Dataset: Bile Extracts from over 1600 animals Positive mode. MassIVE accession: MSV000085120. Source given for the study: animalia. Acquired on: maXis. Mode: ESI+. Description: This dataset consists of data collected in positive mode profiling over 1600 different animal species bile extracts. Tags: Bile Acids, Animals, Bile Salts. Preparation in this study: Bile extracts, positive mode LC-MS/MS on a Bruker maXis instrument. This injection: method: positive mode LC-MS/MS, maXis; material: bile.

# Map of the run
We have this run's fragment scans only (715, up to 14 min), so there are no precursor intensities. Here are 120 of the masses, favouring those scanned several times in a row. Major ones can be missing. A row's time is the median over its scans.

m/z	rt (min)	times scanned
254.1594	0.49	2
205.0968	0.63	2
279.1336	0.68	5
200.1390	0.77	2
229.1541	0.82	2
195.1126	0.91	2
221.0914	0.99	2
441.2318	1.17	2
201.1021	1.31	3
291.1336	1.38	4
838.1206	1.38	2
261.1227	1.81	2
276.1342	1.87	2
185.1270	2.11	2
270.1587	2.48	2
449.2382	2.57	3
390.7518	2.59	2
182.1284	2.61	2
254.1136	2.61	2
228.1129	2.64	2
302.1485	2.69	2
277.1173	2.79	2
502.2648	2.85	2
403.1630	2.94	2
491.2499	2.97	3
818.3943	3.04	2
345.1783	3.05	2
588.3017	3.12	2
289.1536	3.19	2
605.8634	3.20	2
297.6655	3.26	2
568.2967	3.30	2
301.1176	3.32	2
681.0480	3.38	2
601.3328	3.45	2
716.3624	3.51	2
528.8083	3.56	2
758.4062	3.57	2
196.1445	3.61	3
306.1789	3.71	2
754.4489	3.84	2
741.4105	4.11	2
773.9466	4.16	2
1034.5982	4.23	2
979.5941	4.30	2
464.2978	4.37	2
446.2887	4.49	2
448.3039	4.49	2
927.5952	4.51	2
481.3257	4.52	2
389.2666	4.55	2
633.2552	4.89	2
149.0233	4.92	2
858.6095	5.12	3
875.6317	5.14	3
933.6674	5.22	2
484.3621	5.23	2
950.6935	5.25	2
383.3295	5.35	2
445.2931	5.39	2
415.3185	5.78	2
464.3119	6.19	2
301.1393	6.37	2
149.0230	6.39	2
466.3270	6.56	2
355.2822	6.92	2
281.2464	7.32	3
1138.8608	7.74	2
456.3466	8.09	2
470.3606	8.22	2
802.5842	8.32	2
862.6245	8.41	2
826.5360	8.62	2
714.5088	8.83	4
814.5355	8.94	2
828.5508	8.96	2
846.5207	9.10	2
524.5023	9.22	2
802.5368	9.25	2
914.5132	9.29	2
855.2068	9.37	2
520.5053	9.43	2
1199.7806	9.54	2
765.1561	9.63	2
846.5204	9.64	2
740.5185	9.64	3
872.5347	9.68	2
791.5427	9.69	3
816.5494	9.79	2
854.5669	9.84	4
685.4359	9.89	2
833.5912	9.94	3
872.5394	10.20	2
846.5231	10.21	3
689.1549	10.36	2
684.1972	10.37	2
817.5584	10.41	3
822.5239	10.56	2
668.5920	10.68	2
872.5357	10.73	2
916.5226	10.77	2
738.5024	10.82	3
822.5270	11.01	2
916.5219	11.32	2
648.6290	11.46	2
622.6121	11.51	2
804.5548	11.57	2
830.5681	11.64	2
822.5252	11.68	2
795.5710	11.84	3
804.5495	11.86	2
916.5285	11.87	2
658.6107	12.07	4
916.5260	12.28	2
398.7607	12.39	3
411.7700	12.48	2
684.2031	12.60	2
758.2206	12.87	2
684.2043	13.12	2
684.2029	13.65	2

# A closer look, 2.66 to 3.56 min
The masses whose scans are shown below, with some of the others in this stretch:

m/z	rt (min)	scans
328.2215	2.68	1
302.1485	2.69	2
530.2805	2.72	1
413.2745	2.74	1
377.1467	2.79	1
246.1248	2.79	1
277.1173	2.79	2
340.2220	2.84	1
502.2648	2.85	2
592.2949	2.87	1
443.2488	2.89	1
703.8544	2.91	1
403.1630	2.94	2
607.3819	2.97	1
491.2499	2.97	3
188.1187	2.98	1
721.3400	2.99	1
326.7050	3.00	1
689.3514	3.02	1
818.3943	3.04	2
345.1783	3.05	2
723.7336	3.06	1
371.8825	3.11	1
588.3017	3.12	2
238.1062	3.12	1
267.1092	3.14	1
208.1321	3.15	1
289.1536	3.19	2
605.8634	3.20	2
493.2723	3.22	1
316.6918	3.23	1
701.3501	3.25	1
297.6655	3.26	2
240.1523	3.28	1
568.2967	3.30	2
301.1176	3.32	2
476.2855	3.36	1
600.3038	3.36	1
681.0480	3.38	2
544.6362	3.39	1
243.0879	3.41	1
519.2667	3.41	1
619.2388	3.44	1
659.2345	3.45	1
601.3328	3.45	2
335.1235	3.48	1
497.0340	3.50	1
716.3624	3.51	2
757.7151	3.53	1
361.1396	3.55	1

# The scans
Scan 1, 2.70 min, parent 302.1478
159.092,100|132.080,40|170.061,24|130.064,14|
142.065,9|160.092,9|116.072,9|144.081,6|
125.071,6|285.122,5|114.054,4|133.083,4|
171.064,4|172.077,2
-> Level 3: C16H19N3O3 | [M+H]+ | trp-pro or isomer | NC(Cc1c[nH]c2ccccc12)C(=O)N1CCCC1C(=O)O

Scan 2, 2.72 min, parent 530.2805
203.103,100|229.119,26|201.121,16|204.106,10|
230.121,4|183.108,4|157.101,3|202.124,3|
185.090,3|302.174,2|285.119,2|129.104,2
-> Best ion formula, uncertain: C23H40N5O9+. Estimated probability 0.51.

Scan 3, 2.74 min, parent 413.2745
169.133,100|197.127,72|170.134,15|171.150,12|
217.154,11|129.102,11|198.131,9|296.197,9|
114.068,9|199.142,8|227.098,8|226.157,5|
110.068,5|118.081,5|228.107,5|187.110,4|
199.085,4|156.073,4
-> Ion C20H37N4O5+, likely [M+H]+ of C20H36N4O5; structure open. Estimated probability 0.95. Class: Polypeptides.
Possible structures for C20H36N4O5 [M+H]+ (probability): CC(C)C(NC(=O)C(NC(=O)C(NC(=O)C1CCCN1)C(C)C)C(C)C)C(=O)O (in silico): 0.19 | not listed: 0.81

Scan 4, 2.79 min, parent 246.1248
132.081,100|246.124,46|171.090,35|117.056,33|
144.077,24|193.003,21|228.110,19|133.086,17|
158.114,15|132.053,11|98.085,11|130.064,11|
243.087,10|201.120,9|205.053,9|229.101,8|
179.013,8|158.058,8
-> Candidate ion formulas, none certain: C13H16N3O2+ 0.57. Top candidate: [M+H]+ of C13H15N3O2.

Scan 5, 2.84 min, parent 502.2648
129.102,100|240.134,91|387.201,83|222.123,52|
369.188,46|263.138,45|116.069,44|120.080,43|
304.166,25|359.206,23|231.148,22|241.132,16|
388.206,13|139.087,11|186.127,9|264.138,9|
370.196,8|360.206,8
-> Ion C25H36N5O6+, likely [M+H]+ of C25H35N5O6; structure open. Estimated probability 0.90.
Possible structures for C25H35N5O6 [M+H]+ (probability): NCCCCC(NC(=O)C1CCC(=O)N1)C(=O)NC(Cc1ccccc1)C(=O)N1CCCC1C(=O)O (in silico): 0.20 | not listed: 0.80

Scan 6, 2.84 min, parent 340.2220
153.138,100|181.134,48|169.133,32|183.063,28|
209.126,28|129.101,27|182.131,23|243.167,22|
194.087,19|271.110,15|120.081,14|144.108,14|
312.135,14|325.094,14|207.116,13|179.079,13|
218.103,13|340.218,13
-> Candidate ion formulas, none certain: C17H30N3O4+ 0.13. Small ions: 120.081 C8H10N+.

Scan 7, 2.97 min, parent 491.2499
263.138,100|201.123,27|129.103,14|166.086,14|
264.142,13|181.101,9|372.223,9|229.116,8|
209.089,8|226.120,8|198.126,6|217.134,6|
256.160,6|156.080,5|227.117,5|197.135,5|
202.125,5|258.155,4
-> Ion C24H35N4O7+, likely [M+H]+ of C24H34N4O7; structure open. A better scan would help confirm this. Estimated probability 0.78.
Possible structures for C24H34N4O7 [M+H]+ (probability): CC(C)C(NC(=O)C(N)CCC(=O)O)C(=O)N1CCCC1C(=O)NC(Cc1ccccc1)C(=O)O (in silico): 0.08 | CCC(C)C(NC(=O)C(N)CC(=O)O)C(=O)N1CCCC1C(=O)NC(Cc1ccccc1)C(=O)O: 0.07 | not listed: 0.85

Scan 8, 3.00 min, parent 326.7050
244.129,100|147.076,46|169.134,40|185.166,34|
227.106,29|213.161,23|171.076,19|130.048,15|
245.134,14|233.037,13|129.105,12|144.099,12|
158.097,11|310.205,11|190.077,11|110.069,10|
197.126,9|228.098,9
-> Unassigned.

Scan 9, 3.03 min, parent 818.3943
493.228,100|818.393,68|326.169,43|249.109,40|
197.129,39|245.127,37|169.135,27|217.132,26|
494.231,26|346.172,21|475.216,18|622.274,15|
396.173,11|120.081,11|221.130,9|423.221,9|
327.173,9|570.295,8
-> Ion C38H56N7O13+, likely [M+H]+ of C38H55N7O13; structure open. Estimated probability 0.87.
Possible structures for C38H55N7O13 [M+H]+ (probability): CC(C)C(NC(=O)C1CCCN1)C(=O)NC(CCC(=O)O)C(=O)N1CCCC1C(=O)NC(Cc1ccccc1)C(=O)NC(C(=O)NC(CCC(=O)O)C(=O)O)C(C)O (in silico): 0.19 | not listed: 0.81

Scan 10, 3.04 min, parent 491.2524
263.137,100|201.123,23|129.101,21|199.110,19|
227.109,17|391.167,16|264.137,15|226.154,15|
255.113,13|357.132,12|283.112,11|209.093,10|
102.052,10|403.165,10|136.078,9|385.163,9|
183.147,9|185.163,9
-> Ion C24H35N4O7+, likely [M+H]+ of C24H34N4O7; structure open. A better scan would help confirm this. Estimated probability 0.76.
Possible structures for C24H34N4O7 [M+H]+ (probability): CC(C)C(NC(=O)C(N)CCC(=O)O)C(=O)N1CCCC1C(=O)NC(Cc1ccccc1)C(=O)O (in silico): 0.08 | CCC(C)C(NC(=O)C(N)CC(=O)O)C(=O)N1CCCC1C(=O)NC(Cc1ccccc1)C(=O)O: 0.07 | not listed: 0.85

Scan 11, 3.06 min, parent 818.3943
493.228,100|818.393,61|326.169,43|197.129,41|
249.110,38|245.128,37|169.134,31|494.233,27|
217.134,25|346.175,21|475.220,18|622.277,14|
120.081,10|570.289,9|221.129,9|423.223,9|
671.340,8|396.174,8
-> Ion C38H56N7O13+, likely [M+H]+ of C38H55N7O13; structure open. Estimated probability 0.81.
Possible structures for C38H55N7O13 [M+H]+ (probability): CC(C)C(NC(=O)C1CCCN1)C(=O)NC(CCC(=O)O)C(=O)N1CCCC1C(=O)NC(Cc1ccccc1)C(=O)NC(C(=O)NC(CCC(=O)O)C(=O)O)C(C)O (in silico): 0.18 | not listed: 0.82

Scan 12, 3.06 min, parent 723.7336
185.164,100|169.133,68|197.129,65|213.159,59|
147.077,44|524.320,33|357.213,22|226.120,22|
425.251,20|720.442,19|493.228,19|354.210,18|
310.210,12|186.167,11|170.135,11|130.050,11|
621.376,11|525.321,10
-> Candidate ion formulas, none certain: C46H95N2O3+ 0.57. Top candidate: [M+H]+ of C46H94N2O3.

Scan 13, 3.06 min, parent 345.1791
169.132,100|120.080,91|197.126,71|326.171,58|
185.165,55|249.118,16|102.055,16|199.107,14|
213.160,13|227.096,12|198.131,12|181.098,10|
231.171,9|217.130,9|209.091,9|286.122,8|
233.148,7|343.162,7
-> Ion C19H25N2O4+, likely [M+H]+ of C19H24N2O4; structure open. Estimated probability 0.86. Class: Tetrahydroisoquinolines. A better scan would help confirm this.
Possible structures for C19H24N2O4 [M+H]+ (probability): O=C(C1CCC(O)CC1)N1CC(=O)N2CCc3ccc(O)cc3C2C1 (in silico): 0.11 | O=C(C1CCCC(O)C1)N1CC(=O)N2CCc3ccc(O)cc3C2C1 (in silico): 0.03 | not listed: 0.86

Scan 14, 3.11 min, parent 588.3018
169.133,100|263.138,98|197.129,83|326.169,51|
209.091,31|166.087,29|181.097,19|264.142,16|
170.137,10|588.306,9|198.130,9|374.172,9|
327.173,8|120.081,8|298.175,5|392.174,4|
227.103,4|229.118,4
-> [M+H]+ of C29H41N5O8; probably CC(C)C(NC(=O)C1CCCN1)C(=O)NC(CCC(=O)O)C(=O)N1CCCC1C(=O)NC(Cc1ccccc1)C(=O)O or a near isomer. Estimated probability 0.80. Class: Polypeptides.

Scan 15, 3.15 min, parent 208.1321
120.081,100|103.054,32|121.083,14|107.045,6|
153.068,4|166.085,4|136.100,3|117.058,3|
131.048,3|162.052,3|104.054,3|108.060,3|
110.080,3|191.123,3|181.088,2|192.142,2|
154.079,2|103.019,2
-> Ion formula C12H18NO2+; adduct and structure open. Estimated probability 0.95. Class: Carboxylic acids and derivatives.

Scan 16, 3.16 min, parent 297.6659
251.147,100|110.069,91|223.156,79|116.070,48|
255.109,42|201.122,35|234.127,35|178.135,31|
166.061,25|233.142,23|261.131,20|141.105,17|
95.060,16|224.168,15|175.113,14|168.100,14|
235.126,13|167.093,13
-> Small ions: 95.060 C5H7N2+.

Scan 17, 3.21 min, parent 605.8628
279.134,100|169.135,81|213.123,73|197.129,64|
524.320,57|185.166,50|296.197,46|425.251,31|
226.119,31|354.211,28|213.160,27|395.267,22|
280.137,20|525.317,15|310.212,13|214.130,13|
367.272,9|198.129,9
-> Small ions: 169.135 C9H17N2O+.

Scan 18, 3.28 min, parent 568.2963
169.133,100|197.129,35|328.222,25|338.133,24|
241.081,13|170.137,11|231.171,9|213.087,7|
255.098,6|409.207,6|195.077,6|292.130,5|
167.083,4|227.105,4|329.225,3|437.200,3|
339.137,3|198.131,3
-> Ion C26H42N5O9+, likely [M+H]+ of C26H41N5O9; structure open. Estimated probability 0.96. Class: Polypeptides.
Possible structures for C26H41N5O9 [M+H]+ (probability): CC(C)CC(NC(=O)C(NC(=O)C1CCCN1C(=O)C(CCC(=O)O)NC(=O)C1CCC(=O)N1)C(C)C)C(=O)O (in silico): 0.08 | CCC(C)C(NC(=O)C(NC(=O)C1CCCN1C(=O)C(CCC(=O)O)NC(=O)C1CCC(=O)N1)C(C)C)C(=O)O (in silico): 0.03 | not listed: 0.89

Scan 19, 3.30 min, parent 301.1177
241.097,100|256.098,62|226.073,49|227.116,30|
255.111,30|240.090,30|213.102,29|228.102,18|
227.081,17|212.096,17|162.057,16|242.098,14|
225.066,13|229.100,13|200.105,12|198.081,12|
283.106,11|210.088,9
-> Ion C16H17N2O4+, likely [M+H]+ of C16H16N2O4; structure open. Estimated probability 0.72.
Possible structures for C16H16N2O4 [M+H]+ (probability): C=CC1=C(C)C(=CC2=NC(=O)C(CCC(=O)O)=C2C)NC1=O: 0.15 | CCc1cc(=O)n(C)c2c1C(=O)C1=C(NC(O)C=C1C)C2=O: 0.04 | not listed: 0.81

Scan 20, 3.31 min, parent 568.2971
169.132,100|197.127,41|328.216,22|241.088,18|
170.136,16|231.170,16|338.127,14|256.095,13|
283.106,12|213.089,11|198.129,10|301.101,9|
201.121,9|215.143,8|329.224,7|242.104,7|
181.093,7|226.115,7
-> Ion C26H42N5O9+, likely [M+H]+ of C26H41N5O9; structure open. Estimated probability 0.92. Class: Polypeptides. A better scan would help confirm this.
Possible structures for C26H41N5O9 [M+H]+ (probability): CC(C)CC(NC(=O)C(NC(=O)C1CCCN1C(=O)C(CCC(=O)O)NC(=O)C1CCC(=O)N1)C(C)C)C(=O)O (in silico): 0.07 | CCC(C)C(NC(=O)C(NC(=O)C1CCCN1C(=O)C(CCC(=O)O)NC(=O)C1CCC(=O)N1)C(C)C)C(=O)O (in silico): 0.03 | not listed: 0.90

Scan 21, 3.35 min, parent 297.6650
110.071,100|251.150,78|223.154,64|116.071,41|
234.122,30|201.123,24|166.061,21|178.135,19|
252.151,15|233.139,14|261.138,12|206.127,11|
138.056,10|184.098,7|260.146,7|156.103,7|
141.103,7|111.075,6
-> Unassigned.

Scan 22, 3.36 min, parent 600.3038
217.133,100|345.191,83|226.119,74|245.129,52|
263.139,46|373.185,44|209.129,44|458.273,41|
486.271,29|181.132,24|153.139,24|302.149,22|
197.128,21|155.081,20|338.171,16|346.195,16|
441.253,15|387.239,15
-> Small ions: 153.139 C9H17N2+.

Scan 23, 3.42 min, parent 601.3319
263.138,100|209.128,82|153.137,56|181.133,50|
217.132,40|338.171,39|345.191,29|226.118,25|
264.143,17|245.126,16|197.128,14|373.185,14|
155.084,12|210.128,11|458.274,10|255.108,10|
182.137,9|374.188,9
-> Unknown.

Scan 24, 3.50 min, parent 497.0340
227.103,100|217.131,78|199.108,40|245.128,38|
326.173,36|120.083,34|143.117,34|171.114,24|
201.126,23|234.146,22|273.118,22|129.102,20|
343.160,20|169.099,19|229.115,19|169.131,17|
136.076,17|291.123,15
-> Unknown.

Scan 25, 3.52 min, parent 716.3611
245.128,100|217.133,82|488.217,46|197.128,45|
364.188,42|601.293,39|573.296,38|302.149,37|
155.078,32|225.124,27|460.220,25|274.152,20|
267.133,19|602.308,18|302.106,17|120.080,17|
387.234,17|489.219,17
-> No annotation.

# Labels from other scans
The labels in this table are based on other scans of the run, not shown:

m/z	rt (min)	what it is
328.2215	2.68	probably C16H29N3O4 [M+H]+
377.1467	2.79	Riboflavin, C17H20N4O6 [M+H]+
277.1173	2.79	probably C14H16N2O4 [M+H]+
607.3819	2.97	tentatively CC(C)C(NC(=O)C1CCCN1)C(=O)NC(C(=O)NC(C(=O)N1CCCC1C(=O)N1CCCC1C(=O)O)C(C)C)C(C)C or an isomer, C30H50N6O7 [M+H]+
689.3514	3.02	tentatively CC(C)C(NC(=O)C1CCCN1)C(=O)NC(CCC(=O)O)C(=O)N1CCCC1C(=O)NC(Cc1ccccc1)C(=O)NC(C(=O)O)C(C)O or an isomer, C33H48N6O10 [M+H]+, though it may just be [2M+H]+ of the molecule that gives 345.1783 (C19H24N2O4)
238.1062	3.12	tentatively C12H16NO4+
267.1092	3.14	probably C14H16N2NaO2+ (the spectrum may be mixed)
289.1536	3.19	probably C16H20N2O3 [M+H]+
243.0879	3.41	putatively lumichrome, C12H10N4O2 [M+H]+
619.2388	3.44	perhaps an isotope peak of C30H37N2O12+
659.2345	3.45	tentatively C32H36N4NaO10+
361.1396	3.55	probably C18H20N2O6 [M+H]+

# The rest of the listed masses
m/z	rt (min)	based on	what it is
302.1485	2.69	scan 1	tentatively trp-pro or an isomer, C16H19N3O3 [M+H]+
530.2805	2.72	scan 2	tentatively C23H40N5O9+
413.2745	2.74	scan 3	probably C20H36N4O5 [M+H]+
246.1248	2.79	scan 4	no label
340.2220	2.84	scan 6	no label
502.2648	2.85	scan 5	probably C25H35N5O6 [M+H]+
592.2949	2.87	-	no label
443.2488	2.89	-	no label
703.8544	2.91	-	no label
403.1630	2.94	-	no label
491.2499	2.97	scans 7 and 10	probably C24H34N4O7 [M+H]+
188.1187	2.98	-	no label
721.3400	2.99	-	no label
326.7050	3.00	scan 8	no label
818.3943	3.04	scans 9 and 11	probably C38H55N7O13 [M+H]+
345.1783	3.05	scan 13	probably C19H24N2O4 [M+H]+
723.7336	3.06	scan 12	no label
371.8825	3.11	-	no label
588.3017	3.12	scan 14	likely CC(C)C(NC(=O)C1CCCN1)C(=O)NC(CCC(=O)O)C(=O)N1CCCC1C(=O)NC(Cc1ccccc1)C(=O)O or an isomer, C29H41N5O8 [M+H]+
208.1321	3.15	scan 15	C12H18NO2+
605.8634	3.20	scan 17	no label
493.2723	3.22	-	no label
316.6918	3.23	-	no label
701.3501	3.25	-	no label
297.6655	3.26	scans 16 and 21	no label
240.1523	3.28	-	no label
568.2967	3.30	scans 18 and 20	probably C26H41N5O9 [M+H]+
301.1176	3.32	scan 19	probably C16H16N2O4 [M+H]+
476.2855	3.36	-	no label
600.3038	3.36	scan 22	no label
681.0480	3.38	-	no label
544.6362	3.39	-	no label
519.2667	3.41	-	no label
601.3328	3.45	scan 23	no label
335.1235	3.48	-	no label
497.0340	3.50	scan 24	no label
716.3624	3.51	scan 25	no label
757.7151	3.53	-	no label